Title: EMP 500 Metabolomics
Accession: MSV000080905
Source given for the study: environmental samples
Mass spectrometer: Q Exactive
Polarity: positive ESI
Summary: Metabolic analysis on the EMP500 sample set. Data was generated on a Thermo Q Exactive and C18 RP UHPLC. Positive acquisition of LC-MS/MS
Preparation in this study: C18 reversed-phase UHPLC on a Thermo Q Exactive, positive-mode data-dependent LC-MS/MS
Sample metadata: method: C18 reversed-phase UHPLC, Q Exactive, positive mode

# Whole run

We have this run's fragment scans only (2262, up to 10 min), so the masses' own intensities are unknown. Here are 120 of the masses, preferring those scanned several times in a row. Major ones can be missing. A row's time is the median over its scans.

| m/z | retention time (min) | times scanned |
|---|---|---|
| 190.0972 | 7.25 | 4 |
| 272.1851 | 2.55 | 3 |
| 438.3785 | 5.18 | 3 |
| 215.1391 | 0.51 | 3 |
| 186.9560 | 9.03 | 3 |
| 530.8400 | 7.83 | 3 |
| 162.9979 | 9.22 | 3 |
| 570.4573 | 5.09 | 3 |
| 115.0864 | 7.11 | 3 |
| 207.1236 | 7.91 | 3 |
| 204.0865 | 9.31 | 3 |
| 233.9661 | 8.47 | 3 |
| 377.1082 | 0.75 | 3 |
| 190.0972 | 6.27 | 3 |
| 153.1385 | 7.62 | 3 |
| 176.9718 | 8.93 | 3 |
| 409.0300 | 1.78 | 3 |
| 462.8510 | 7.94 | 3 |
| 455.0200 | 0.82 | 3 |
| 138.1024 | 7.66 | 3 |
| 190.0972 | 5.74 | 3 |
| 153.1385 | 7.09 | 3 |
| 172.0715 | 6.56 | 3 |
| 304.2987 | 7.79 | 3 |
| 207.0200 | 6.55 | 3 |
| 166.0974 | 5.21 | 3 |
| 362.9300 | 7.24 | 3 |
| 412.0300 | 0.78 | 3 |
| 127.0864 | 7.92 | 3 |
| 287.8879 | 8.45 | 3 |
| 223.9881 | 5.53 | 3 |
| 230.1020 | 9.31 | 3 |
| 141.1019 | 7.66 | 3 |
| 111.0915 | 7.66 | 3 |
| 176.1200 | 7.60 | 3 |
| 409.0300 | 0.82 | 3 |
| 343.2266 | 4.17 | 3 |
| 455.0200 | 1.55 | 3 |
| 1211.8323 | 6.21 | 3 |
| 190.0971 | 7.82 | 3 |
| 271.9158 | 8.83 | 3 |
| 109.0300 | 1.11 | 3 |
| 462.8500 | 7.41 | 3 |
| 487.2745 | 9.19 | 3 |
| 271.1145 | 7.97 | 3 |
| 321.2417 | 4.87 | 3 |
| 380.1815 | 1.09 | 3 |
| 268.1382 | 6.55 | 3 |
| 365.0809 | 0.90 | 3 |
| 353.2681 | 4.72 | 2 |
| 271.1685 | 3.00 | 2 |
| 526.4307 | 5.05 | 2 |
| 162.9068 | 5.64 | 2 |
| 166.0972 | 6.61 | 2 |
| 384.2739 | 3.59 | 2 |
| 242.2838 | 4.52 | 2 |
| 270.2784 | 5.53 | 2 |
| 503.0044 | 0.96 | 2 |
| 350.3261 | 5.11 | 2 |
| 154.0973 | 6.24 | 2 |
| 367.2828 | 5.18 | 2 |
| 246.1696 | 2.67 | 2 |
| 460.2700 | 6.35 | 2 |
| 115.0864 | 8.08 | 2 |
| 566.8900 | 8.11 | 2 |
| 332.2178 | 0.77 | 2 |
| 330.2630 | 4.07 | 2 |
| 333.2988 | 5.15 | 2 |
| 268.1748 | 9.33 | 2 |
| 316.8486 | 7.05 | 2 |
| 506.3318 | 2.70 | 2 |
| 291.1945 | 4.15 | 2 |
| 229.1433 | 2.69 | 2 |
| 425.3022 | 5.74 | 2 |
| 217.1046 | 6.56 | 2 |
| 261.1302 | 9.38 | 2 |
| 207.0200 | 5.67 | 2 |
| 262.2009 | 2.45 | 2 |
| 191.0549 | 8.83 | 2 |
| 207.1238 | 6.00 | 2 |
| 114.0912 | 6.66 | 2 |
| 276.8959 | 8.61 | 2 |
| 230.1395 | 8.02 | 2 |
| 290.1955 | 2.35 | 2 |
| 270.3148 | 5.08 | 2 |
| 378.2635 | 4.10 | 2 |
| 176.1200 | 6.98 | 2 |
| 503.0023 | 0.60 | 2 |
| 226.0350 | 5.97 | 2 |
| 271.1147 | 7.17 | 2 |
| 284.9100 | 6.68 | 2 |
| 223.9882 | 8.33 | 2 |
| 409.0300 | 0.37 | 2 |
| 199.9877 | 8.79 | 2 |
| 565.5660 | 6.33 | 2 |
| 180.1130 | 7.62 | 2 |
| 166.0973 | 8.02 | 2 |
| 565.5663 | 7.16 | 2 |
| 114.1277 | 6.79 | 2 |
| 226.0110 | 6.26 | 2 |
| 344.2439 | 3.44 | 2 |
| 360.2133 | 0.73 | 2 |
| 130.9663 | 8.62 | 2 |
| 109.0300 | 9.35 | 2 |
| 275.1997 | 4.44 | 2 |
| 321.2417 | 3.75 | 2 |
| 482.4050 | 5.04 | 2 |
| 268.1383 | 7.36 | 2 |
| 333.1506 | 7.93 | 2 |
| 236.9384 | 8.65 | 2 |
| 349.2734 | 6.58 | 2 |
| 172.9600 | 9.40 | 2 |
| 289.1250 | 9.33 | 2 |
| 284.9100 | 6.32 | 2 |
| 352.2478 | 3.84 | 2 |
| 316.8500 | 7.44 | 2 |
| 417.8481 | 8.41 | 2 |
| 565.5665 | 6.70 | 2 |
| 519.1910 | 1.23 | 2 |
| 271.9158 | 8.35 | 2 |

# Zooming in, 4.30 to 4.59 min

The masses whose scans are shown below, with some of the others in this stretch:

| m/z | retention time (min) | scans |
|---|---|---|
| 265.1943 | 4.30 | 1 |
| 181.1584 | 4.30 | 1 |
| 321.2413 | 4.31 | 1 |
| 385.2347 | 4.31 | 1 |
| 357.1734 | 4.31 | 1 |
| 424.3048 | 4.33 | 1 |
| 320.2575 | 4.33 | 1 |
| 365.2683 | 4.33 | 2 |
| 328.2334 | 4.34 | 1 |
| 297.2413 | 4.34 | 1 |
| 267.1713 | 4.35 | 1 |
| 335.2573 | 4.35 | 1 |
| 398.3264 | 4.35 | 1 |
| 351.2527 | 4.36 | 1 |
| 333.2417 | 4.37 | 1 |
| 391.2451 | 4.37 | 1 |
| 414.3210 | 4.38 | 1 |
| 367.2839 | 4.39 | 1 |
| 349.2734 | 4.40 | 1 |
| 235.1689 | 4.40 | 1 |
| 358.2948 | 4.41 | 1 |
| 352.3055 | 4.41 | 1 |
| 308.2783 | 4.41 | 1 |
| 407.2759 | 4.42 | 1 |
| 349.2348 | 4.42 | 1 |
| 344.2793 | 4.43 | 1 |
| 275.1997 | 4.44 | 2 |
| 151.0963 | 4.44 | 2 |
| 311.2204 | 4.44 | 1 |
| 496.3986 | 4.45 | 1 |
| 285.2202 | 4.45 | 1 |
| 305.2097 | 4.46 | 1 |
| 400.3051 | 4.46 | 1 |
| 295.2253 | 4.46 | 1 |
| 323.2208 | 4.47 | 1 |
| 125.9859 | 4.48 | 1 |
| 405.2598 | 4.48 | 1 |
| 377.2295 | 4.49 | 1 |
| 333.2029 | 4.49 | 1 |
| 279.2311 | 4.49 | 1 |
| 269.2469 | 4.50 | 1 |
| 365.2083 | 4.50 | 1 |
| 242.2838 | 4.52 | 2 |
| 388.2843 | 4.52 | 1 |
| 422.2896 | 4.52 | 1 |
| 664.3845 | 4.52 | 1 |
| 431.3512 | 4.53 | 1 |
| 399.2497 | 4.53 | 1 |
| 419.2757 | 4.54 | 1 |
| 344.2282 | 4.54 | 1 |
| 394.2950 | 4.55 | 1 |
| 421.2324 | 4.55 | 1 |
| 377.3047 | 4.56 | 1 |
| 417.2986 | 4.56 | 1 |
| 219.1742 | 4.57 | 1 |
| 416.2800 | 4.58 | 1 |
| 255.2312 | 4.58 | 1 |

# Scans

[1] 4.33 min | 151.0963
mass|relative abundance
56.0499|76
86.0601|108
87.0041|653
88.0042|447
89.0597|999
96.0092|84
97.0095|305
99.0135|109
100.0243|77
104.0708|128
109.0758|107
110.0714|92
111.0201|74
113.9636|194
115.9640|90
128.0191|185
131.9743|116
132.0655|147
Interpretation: Tentatively Triethylene glycol, OCCOCCOCCO or a related isomer (C6H14O4, [M+H]+). Much of the strong signal is not assigned to this ion.

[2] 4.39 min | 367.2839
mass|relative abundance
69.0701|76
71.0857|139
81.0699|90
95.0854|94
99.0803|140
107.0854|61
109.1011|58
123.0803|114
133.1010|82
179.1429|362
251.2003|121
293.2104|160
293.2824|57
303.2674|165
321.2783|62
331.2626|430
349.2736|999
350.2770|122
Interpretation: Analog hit: FA 18:2;O | [M+H]+ | delta +70.0419 | +C4H6O. (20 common, 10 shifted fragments) Likely C22H38O4, observed as [M+H]+. The link is tentative.
Peak formulas, by exact mass: 349.2736: C22H37O3+ (H2O lost); 331.2626: C22H35O2+ (2 H2O lost); 321.2783: C21H37O2+ (CH2O2 lost); 303.2674: C21H35O+ (CH2O2 + H2O lost); 293.2104: C18H29O3+ (C4H10O lost); 251.2003: C16H27O2+; 179.1429: C12H19O+; 133.1010: C10H13+; 109.1011: C8H13+; 107.0854: C8H11+; 99.0803: C6H11O+; 95.0854: C7H11+; 81.0699: C6H9+

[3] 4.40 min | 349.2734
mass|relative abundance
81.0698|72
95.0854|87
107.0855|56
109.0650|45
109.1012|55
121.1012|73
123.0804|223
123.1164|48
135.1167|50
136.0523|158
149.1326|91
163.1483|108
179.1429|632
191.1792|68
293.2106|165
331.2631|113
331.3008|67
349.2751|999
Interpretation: Comes out with scan 2, and together they fit one molecule, C22H38O4, as [M+H]+ there and [M+H-H2O]+ here. The ion is then C22H37O3+.
Peak formulas, by exact mass: 349.2751: C22H37O3+ precursor; 331.2631: C22H35O2+ (H2O lost); 293.2106: C18H29O3+ (C4H8 lost); 191.1792: C14H23+; 179.1429: C12H19O+; 163.1483: C12H19+; 149.1326: C11H17+; 136.0523: C8H8O2+•; 135.1167: C10H15+; 123.1164: C9H15+; 123.0804: C8H11O+; 121.1012: C9H13+; 109.1012: C8H13+; 109.0650: C7H9O+; 107.0855: C8H11+; 95.0854: C7H11+; 81.0698: C6H9+

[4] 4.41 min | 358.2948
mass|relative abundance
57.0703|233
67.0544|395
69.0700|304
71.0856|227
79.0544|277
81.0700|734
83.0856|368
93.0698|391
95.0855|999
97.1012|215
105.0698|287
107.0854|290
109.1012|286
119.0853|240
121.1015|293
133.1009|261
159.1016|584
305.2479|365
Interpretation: Ion C20H40NO4+, likely [M+NH4]+ of C20H36O4; structure open.
Peak formulas, by exact mass: 305.2479: C20H33O2+ (2 H2O + NH3 lost); 159.1016: C8H15O3+; 133.1009: C10H13+; 121.1015: C9H13+; 119.0853: C9H11+; 109.1012: C8H13+; 107.0854: C8H11+; 105.0698: C8H9+; 97.1012: C7H13+; 95.0855: C7H11+; 93.0698: C7H9+; 83.0856: C6H11+; 81.0700: C6H9+; 79.0544: C6H7+; 71.0856: C5H11+; 69.0700: C5H9+; 67.0544: C5H7+; 57.0703: C4H9+

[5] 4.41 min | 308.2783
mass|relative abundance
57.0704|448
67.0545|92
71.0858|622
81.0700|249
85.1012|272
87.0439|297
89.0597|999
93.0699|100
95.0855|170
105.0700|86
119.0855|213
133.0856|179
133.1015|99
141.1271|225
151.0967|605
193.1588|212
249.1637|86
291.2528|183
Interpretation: Ion C16H38NO4+, likely [M+NH4]+ of C16H34O4; structure open.
Peak formulas, by exact mass: 291.2528: C16H35O4+ (NH3 lost); 151.0967: C6H15O4+; 141.1271: C9H17O+; 133.1015: C10H13+; 119.0855: C9H11+; 105.0700: C8H9+; 95.0855: C7H11+; 93.0699: C7H9+; 87.0439: C4H7O2+; 85.1012: C6H13+; 81.0700: C6H9+; 71.0858: C5H11+; 67.0545: C5H7+; 57.0704: C4H9+
Structure candidates for C16H34O4 [M+NH4]+, most likely first: 0.32 2-[2-(2-decoxyethoxy)ethoxy]ethanol, CCCCCCCCCCOCCOCCOCCO; 0.06 2-[2-[2-(7-methylnonoxy)ethoxy]ethoxy]ethanol, CCC(C)CCCCCCOCCOCCOCCO; 0.05 2-[2-[2-(8-methylnonoxy)ethoxy]ethoxy]ethanol, CC(C)CCCCCCCOCCOCCOCCO; 0.04 2-[2-[2-(3-methylnonoxy)ethoxy]ethoxy]ethanol, CCCCCCC(C)CCOCCOCCOCCO; 0.03 2-[2-[2-(2-methylnonoxy)ethoxy]ethoxy]ethanol, CCCCCCCC(C)COCCOCCOCCO; 0.50 something else

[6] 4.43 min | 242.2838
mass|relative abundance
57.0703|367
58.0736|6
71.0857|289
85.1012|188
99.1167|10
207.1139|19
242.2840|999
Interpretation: Composition C16H36N+; not identified further.
Peak formulas, by exact mass: 242.2840: C16H36N+ precursor; 85.1012: C6H13+; 71.0857: C5H11+; 57.0703: C4H9+

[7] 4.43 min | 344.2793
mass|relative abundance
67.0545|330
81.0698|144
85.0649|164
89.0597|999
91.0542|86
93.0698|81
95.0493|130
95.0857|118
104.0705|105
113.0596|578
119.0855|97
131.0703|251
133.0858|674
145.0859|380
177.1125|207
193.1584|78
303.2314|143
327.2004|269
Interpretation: Ion C19H38NO4+, likely [M+NH4]+ of C19H34O4; structure open.
Peak formulas, by exact mass: 145.0859: C7H13O3+; 131.0703: C6H11O3+; 119.0855: C9H11+; 113.0596: C6H9O2+; 95.0857: C7H11+; 95.0493: C6H7O+; 93.0698: C7H9+; 91.0542: C7H7+; 85.0649: C5H9O+; 81.0698: C6H9+; 67.0545: C5H7+

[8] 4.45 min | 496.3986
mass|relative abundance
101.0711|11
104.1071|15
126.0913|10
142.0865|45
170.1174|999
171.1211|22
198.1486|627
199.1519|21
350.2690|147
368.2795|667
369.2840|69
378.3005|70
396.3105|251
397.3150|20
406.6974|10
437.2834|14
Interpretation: Composition C29H54NO5+; not identified further.
Peak formulas, by exact mass: 396.3105: C23H42NO4+; 378.3005: C23H40NO3+; 368.2795: C21H38NO4+; 350.2690: C21H36NO3+; 198.1486: C11H20NO2+; 170.1174: C9H16NO2+; 142.0865: C7H12NO2+

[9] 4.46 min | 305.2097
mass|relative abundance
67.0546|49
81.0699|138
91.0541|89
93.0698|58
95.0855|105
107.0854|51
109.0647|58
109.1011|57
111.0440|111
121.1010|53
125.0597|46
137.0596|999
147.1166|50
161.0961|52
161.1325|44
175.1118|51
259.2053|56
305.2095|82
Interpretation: Composition C19H29O3+; not identified further.
Peak formulas, by exact mass: 305.2095: C19H29O3+ precursor; 259.2053: C18H27O+ (CH2O2 lost); 175.1118: C12H15O+; 161.1325: C12H17+; 161.0961: C11H13O+; 147.1166: C11H15+; 137.0596: C8H9O2+; 125.0597: C7H9O2+; 121.1010: C9H13+; 111.0440: C6H7O2+; 109.1011: C8H13+; 109.0647: C7H9O+; 107.0854: C8H11+; 95.0855: C7H11+; 93.0698: C7H9+; 91.0541: C7H7+; 81.0699: C6H9+; 67.0546: C5H7+

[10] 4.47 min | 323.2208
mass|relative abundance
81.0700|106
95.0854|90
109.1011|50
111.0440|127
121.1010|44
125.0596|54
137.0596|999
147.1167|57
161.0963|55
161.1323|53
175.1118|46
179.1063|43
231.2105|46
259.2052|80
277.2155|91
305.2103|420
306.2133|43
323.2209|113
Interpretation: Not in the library, but it fragments like 5-(1,2,4a,5-tetramethyl-7-oxo-3,4,8,8a-tetrahydro-2H-naphthalen-1-yl)-3-methylpentanoic acid (CC1=CC(=O)CC2C1(C)CCC(C)C2(C)CCC(C)CC(=O)O) offset by +1.9793 = +O -CH2. 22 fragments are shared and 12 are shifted. Formula C19H30O4, [M+H]+. Treat the relationship as a lead only.
Peak formulas, by exact mass: 323.2209: C19H31O4+ precursor; 305.2103: C19H29O3+ (H2O lost); 259.2052: C18H27O+ (CH2O2 + H2O lost); 179.1063: C11H15O2+; 175.1118: C12H15O+; 161.1323: C12H17+; 161.0963: C11H13O+; 147.1167: C11H15+; 137.0596: C8H9O2+; 125.0596: C7H9O2+; 121.1010: C9H13+; 111.0440: C6H7O2+; 109.1011: C8H13+; 95.0854: C7H11+; 81.0700: C6H9+

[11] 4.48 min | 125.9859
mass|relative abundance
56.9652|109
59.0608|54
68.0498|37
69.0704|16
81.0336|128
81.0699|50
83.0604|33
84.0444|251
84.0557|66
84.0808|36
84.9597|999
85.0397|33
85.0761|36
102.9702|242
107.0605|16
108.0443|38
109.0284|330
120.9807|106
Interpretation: Probably not a sample metabolite as such: calcium adduct ion, CaC3H4NO2+.

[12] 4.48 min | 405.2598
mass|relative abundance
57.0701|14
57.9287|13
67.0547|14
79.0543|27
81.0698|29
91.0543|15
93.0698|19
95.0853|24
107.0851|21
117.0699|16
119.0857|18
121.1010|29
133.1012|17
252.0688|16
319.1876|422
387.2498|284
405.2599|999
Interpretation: Ion C22H38NaO5+, likely [M+Na]+ of C22H38O5; structure open.
Peak formulas, by exact mass: 405.2599: C22H38NaO5+ precursor; 387.2498: C22H36NaO4+ (H2O lost); 319.1876: C17H28NaO4+ (C5H10O lost); 121.1010: C9H13+; 119.0857: C9H11+; 107.0851: C8H11+; 95.0853: C7H11+; 93.0698: C7H9+; 81.0698: C6H9+; 79.0543: C6H7+

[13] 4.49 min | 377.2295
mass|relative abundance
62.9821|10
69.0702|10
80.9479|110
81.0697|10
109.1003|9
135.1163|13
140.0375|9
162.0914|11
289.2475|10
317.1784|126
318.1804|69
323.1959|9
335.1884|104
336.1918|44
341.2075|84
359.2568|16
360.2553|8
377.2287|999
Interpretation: Small ions: 135.1163 C10H15+, 81.0697 C6H9+, 69.0702 C5H9+.

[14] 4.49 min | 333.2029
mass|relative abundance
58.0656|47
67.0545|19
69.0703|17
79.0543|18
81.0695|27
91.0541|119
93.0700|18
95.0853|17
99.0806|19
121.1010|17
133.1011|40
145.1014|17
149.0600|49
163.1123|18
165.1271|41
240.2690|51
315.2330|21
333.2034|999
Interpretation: Ion C18H30NaO4+, likely [M+Na]+ of C18H30O4; structure open. A better scan would help confirm this.
Peak formulas, by exact mass: 333.2034: C18H30NaO4+ precursor; 165.1271: C11H17O+; 163.1123: C11H15O+; 149.0600: C9H9O2+; 145.1014: C11H13+; 133.1011: C10H13+; 121.1010: C9H13+; 99.0806: C6H11O+; 95.0853: C7H11+; 93.0700: C7H9+; 91.0541: C7H7+; 81.0695: C6H9+; 79.0543: C6H7+; 69.0703: C5H9+; 67.0545: C5H7+

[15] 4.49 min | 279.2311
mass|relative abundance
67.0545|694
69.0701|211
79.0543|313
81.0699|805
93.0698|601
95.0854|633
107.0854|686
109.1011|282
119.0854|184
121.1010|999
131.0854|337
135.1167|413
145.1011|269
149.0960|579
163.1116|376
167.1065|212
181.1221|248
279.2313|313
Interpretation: Composition C18H31O2+; not identified further. Likely class: Fatty Acyls.
Peak formulas, by exact mass: 279.2313: C18H31O2+ precursor; 181.1221: C11H17O2+ (C7H14 lost); 167.1065: C10H15O2+; 163.1116: C11H15O+; 149.0960: C10H13O+; 145.1011: C11H13+; 135.1167: C10H15+; 131.0854: C10H11+; 121.1010: C9H13+; 119.0854: C9H11+; 109.1011: C8H13+; 107.0854: C8H11+; 95.0854: C7H11+; 93.0698: C7H9+; 81.0699: C6H9+; 79.0543: C6H7+; 69.0701: C5H9+; 67.0545: C5H7+

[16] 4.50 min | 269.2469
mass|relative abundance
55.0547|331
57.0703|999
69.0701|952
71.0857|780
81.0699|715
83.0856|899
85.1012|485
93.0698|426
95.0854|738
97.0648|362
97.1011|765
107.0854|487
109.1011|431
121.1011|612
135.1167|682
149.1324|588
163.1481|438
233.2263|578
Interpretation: Composition C17H33O2+; not identified further.
Peak formulas, by exact mass: 233.2263: C17H29+ (2 H2O lost); 135.1167: C10H15+; 121.1011: C9H13+; 109.1011: C8H13+; 107.0854: C8H11+; 97.1011: C7H13+; 97.0648: C6H9O+; 95.0854: C7H11+; 93.0698: C7H9+; 85.1012: C6H13+; 83.0856: C6H11+; 81.0699: C6H9+; 71.0857: C5H11+; 69.0701: C5H9+; 57.0703: C4H9+; 55.0547: C4H7+
Structure candidates for C17H34O3 [M+H-H2O]+, most likely first: 0.07 methyl 7-hydroxyhexadecanoate, CCCCCCCCCC(O)CCCCCC(=O)OC; 0.07 methyl 10-hydroxyhexadecanoate, CCCCCCC(O)CCCCCCCCC(=O)OC; 0.06 methyl 8-hydroxyhexadecanoate, CCCCCCCCC(O)CCCCCCC(=O)OC; 0.05 methyl 6-hydroxyhexadecanoate, CCCCCCCCCCC(O)CCCCC(=O)OC; 0.03 methyl 9-hydroxyhexadecanoate, CCCCCCCC(O)CCCCCCCC(=O)OC; 0.72 something else

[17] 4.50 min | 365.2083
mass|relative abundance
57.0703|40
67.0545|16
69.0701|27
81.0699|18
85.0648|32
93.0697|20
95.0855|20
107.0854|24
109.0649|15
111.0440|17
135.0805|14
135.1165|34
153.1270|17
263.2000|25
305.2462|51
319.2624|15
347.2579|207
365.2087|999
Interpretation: Appears at about the same time as scan 7, and together they fit one molecule, C19H34O4, as [M+NH4]+ there and [M+K]+ here. So this ion is probably C19H34KO4+.

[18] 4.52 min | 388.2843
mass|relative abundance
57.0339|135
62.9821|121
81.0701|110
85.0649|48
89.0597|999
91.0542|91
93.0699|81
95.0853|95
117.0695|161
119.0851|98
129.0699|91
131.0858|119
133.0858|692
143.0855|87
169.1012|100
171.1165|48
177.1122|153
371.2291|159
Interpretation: Composition C24H38NO3+; not identified further. A better scan would help confirm this.
Peak formulas, by exact mass: 171.1165: C13H15+; 169.1012: C13H13+; 143.0855: C11H11+; 131.0858: C10H11+; 129.0699: C10H9+; 119.0851: C9H11+; 117.0695: C9H9+; 95.0853: C7H11+; 93.0699: C7H9+; 91.0542: C7H7+; 85.0649: C5H9O+; 81.0701: C6H9+; 57.0339: C3H5O+

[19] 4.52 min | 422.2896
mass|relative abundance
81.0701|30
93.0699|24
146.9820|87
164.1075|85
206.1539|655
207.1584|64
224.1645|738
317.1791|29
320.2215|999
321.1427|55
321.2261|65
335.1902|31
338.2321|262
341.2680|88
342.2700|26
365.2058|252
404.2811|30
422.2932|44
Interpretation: Ion formula probably C24H40NO5+.
Peak formulas, by exact mass: 422.2932: C24H40NO5+ precursor; 341.2680: C20H37O4+ (C4H3NO lost); 338.2321: C19H32NO4+ (C5H8O lost); 320.2215: C19H30NO3+; 224.1645: C13H22NO2+; 206.1539: C13H20NO+; 164.1075: C10H14NO+

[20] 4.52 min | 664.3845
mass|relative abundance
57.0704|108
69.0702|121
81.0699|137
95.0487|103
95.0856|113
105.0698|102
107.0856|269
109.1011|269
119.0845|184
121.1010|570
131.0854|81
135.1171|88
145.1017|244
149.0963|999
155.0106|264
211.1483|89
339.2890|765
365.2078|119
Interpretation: Small ions: 149.0963 C10H13O+, 145.1017 C11H13+, 135.1171 C10H15+, 131.0854 C10H11+, 121.1010 C9H13+, 109.1011 C8H13+, 107.0856 C8H11+, 105.0698 C8H9+, 95.0856 C7H11+, 81.0699 C6H9+, 69.0702 C5H9+, 57.0704 C4H9+.

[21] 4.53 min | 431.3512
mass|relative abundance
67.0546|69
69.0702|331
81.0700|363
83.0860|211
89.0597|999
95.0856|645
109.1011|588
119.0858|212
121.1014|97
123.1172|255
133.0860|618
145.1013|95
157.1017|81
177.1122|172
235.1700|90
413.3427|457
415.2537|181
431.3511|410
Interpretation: Ion C28H47O3+, likely [M+H]+ of C28H46O3; structure open.
Peak formulas, by exact mass: 431.3511: C28H47O3+ precursor; 413.3427: C28H45O2+ (H2O lost); 235.1700: C15H23O2+; 157.1017: C12H13+; 145.1013: C11H13+; 123.1172: C9H15+; 121.1014: C9H13+; 119.0858: C9H11+; 109.1011: C8H13+; 95.0856: C7H11+; 83.0860: C6H11+; 81.0700: C6H9+; 69.0702: C5H9+; 67.0546: C5H7+

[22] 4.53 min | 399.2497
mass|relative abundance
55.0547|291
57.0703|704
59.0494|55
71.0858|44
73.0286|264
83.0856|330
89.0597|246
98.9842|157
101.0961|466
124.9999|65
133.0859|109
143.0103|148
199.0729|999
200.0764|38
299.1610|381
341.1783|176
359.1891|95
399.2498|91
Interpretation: Tri(butoxyethyl)phosphate, CCCCOCCOP(=O)(OCCOCCCC)OCCOCCCC; C18H39O7P, [M+H]+. No standard was run.
Peak formulas, by exact mass: 399.2498: C18H40O7P+ precursor; 299.1610: C12H28O6P+ (*OP(=O)(OCCOCCCC)OCCOCCCC); 199.0729: C6H16O5P+; 143.0103: C2H8O5P+; 133.0859: C6H13O3+; 124.9999: C2H6O4P+; 101.0961: C6H13O+ (*CCOCCCC); 98.9842: H4O4P+; 89.0597: C4H9O2+; 83.0856: C6H11+; 73.0286: C3H5O2+; 71.0858: C5H11+; 59.0494: C3H7O+; 57.0703: C4H9+ (*CCCC); 55.0547: C4H7+
Structure candidates for C18H39O7P [M+H]+, most likely first: 0.94 Tri(butoxyethyl)phosphate, CCCCOCCOP(=O)(OCCOCCCC)OCCOCCCC; 0.06 something else

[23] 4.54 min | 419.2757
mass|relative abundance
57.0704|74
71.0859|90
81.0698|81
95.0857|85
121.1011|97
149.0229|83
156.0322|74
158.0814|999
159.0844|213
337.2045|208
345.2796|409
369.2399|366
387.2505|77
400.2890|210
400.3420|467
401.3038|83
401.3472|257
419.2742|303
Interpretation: Ion formula probably C23H40NaO5+. A better scan would help confirm this.

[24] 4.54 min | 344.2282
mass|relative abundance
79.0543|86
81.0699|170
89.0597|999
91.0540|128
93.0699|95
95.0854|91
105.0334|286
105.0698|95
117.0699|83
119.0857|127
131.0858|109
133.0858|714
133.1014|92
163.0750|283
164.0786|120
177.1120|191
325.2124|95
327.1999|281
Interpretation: Likely heptaethylene glycol, OCCOCCOCCOCCOCCOCCOCCO or a close isomer (C14H30O8, [M+NH4]+).
Peak formulas, by exact mass: 327.1999: C14H31O8+ (NH3 lost); 177.1120: C8H17O4+; 163.0750: C10H11O2+; 133.1014: C10H13+; 133.0858: C6H13O3+; 131.0858: C10H11+; 119.0857: C9H11+; 117.0699: C9H9+; 105.0698: C8H9+; 105.0334: C7H5O+; 95.0854: C7H11+; 93.0699: C7H9+; 91.0540: C7H7+; 89.0597: C4H9O2+; 81.0699: C6H9+; 79.0543: C6H7+
Structure candidates for C14H30O8 [M+NH4]+, most likely first: 0.40 heptaethylene glycol, OCCOCCOCCOCCOCCOCCOCCO; 0.60 something else

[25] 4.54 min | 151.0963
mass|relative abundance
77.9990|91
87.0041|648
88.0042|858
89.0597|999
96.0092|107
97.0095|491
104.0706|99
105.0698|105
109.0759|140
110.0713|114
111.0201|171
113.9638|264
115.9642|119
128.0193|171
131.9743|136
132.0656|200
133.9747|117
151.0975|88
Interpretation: [M+H]+ of C6H14O4; best candidate, uncertain: Triethylene glycol, OCCOCCOCCO. Much of the strong signal is not assigned to this ion.

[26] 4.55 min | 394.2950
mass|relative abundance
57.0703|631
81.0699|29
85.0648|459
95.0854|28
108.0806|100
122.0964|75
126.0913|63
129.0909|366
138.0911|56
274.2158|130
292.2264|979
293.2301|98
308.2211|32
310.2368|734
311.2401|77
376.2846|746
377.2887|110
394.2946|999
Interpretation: Composition C23H40NO4+; not identified further.
Peak formulas, by exact mass: 394.2946: C23H40NO4+ precursor; 376.2846: C23H38NO3+ (H2O lost); 310.2368: C18H32NO3+ (C5H8O lost); 292.2264: C18H30NO2+; 274.2158: C18H28NO+; 138.0911: C8H12NO+; 129.0909: C7H13O2+; 126.0913: C7H12NO+; 122.0964: C8H12N+; 108.0806: C7H10N+; 85.0648: C5H9O+; 57.0703: C4H9+

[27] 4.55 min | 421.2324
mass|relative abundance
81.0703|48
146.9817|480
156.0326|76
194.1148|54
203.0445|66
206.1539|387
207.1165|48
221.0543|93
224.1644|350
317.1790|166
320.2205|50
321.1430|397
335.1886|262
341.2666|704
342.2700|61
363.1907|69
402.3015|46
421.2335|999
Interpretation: Elutes with scan 22, and the two masses fit one molecule, C18H39O7P, as [M+H]+ there and [M+Na]+ here. [M+Na]+ of C18H39O7P; best candidate, uncertain: Tri(butoxyethyl)phosphate, CCCCOCCOP(=O)(OCCOCCCC)OCCOCCCC.
Peak formulas, by exact mass: 421.2335: C18H39NaO7P+ precursor; 363.1907: C15H33NaO6P+ (C3H6O lost); 341.2666: C18H38NaO4+ (HPO3 lost); 321.1430: C12H27NaO6P+; 221.0543: C6H15NaO5P+; 203.0445: C6H13NaO4P+; 146.9817: C2H5NaO4P+; 81.0703: C6H9+
Structure candidates for C18H39O7P [M+Na]+, most likely first: 0.65 Tri(butoxyethyl)phosphate, CCCCOCCOP(=O)(OCCOCCCC)OCCOCCCC; 0.04 2-[2-(2-dodecoxyethoxy)ethoxy]ethyl dihydrogen phosphate, CCCCCCCCCCCCOCCOCCOCCOP(=O)(O)O; 0.31 something else

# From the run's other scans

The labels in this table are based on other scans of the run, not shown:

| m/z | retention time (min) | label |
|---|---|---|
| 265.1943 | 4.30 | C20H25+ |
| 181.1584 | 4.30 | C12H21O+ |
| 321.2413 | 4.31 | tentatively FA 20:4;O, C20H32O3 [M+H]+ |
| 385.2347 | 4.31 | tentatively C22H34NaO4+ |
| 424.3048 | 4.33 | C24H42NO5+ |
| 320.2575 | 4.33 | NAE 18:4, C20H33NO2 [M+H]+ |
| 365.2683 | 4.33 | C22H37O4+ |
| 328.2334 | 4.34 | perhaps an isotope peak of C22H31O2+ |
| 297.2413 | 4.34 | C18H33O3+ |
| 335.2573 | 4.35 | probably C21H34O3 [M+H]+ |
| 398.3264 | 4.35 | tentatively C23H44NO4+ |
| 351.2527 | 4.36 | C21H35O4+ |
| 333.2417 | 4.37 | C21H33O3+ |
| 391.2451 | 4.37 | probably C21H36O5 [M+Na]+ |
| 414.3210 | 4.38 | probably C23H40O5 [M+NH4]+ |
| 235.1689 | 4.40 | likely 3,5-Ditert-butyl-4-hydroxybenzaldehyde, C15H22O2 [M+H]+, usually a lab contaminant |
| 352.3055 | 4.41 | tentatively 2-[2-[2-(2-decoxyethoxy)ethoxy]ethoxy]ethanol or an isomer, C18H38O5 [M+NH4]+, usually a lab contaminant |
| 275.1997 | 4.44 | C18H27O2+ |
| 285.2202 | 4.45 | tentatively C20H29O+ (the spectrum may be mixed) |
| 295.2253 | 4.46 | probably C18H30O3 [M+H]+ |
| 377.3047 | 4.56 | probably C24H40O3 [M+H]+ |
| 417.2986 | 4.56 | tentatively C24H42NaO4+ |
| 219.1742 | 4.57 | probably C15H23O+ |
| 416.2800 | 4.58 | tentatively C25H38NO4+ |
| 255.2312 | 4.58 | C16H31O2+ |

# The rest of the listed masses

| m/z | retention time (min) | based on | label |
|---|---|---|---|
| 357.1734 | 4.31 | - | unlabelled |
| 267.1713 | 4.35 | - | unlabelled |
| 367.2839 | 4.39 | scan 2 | probably C22H38O4 [M+H]+ |
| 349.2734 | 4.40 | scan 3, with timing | probably [M+H-H2O]+ of the molecule that gives 367.2839 (C22H38O4) |
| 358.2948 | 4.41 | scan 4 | probably C20H36O4 [M+NH4]+ |
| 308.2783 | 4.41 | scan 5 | probably C16H34O4 [M+NH4]+ |
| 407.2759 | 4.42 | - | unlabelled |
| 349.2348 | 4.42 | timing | probably [M+Na]+ of the molecule that gives 344.2793 (C19H34O4) |
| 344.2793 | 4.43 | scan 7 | probably C19H34O4 [M+NH4]+ |
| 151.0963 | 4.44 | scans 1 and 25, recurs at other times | tentatively Triethylene glycol or an isomer, C6H14O4 [M+H]+ (the spectrum may be mixed), usually a lab contaminant (perhaps background, or a peak's tail) |
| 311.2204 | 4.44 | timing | probably [M+H]+ of the molecule that gives 333.2029 (C18H30O4) |
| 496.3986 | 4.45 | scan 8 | C29H54NO5+ |
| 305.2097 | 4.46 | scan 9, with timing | probably [M+H-H2O]+ of the molecule that gives 323.2208 (C19H30O4) |
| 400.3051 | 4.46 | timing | probably [M+NH4]+ of the molecule that gives 405.2598 (C22H38O5) |
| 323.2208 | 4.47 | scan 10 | probably C19H30O4 [M+H]+ |
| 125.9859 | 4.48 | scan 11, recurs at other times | probably a calcium adduct ion (perhaps background, or a peak's tail) |
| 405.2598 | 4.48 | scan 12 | probably C22H38O5 [M+Na]+ |
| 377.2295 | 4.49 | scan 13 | unlabelled |
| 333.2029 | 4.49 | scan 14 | probably C18H30O4 [M+Na]+ |
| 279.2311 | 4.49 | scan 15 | C18H31O2+ |
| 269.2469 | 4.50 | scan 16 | C17H33O2+ |
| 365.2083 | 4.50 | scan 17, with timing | probably [M+K]+ of the molecule that gives 344.2793 (C19H34O4) |
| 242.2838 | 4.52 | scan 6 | C16H36N+ |
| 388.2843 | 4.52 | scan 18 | probably C24H38NO3+ |
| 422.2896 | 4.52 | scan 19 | tentatively C24H40NO5+ |
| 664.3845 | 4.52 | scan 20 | unlabelled |
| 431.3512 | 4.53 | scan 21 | probably C28H46O3 [M+H]+ |
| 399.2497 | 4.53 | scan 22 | Tri(butoxyethyl)phosphate, C18H39O7P [M+H]+, usually a lab contaminant |
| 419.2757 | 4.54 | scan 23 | tentatively C23H40NaO5+ |
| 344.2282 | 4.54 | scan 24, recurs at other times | likely heptaethylene glycol or an isomer, C14H30O8 [M+NH4]+, usually a lab contaminant (perhaps background, or a peak's tail) |
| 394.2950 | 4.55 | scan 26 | C23H40NO4+ |
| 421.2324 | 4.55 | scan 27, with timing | probably [M+Na]+ of the molecule that gives 399.2497 (Tri(butoxyethyl)phosphate), usually a lab contaminant |

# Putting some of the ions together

- At 4.39 min, 2 masses probably come from one molecule, C22H38O4: 367.2839 [M+H]+ and 349.2734 [M+H-H2O]+.
- At 4.43 min, 3 masses probably come from one molecule, C19H34O4: 344.2793 [M+NH4]+, 349.2348 [M+Na]+ and 365.2083 [M+K]+.
- At 4.47 min, 2 masses probably come from one molecule, C19H30O4: 323.2208 [M+H]+ and 305.2097 [M+H-H2O]+.
- At 4.48 min, 2 masses probably come from one molecule, C22H38O5: 405.2598 [M+Na]+ and 400.3051 [M+NH4]+.
- At 4.49 min, 2 masses probably come from one molecule, C18H30O4: 333.2029 [M+Na]+ and 311.2204 [M+H]+.
- At 4.53 min, 2 masses probably come from one molecule, Tri(butoxyethyl)phosphate (C18H39O7P), usually a lab contaminant: 399.2497 [M+H]+ and 421.2324 [M+Na]+.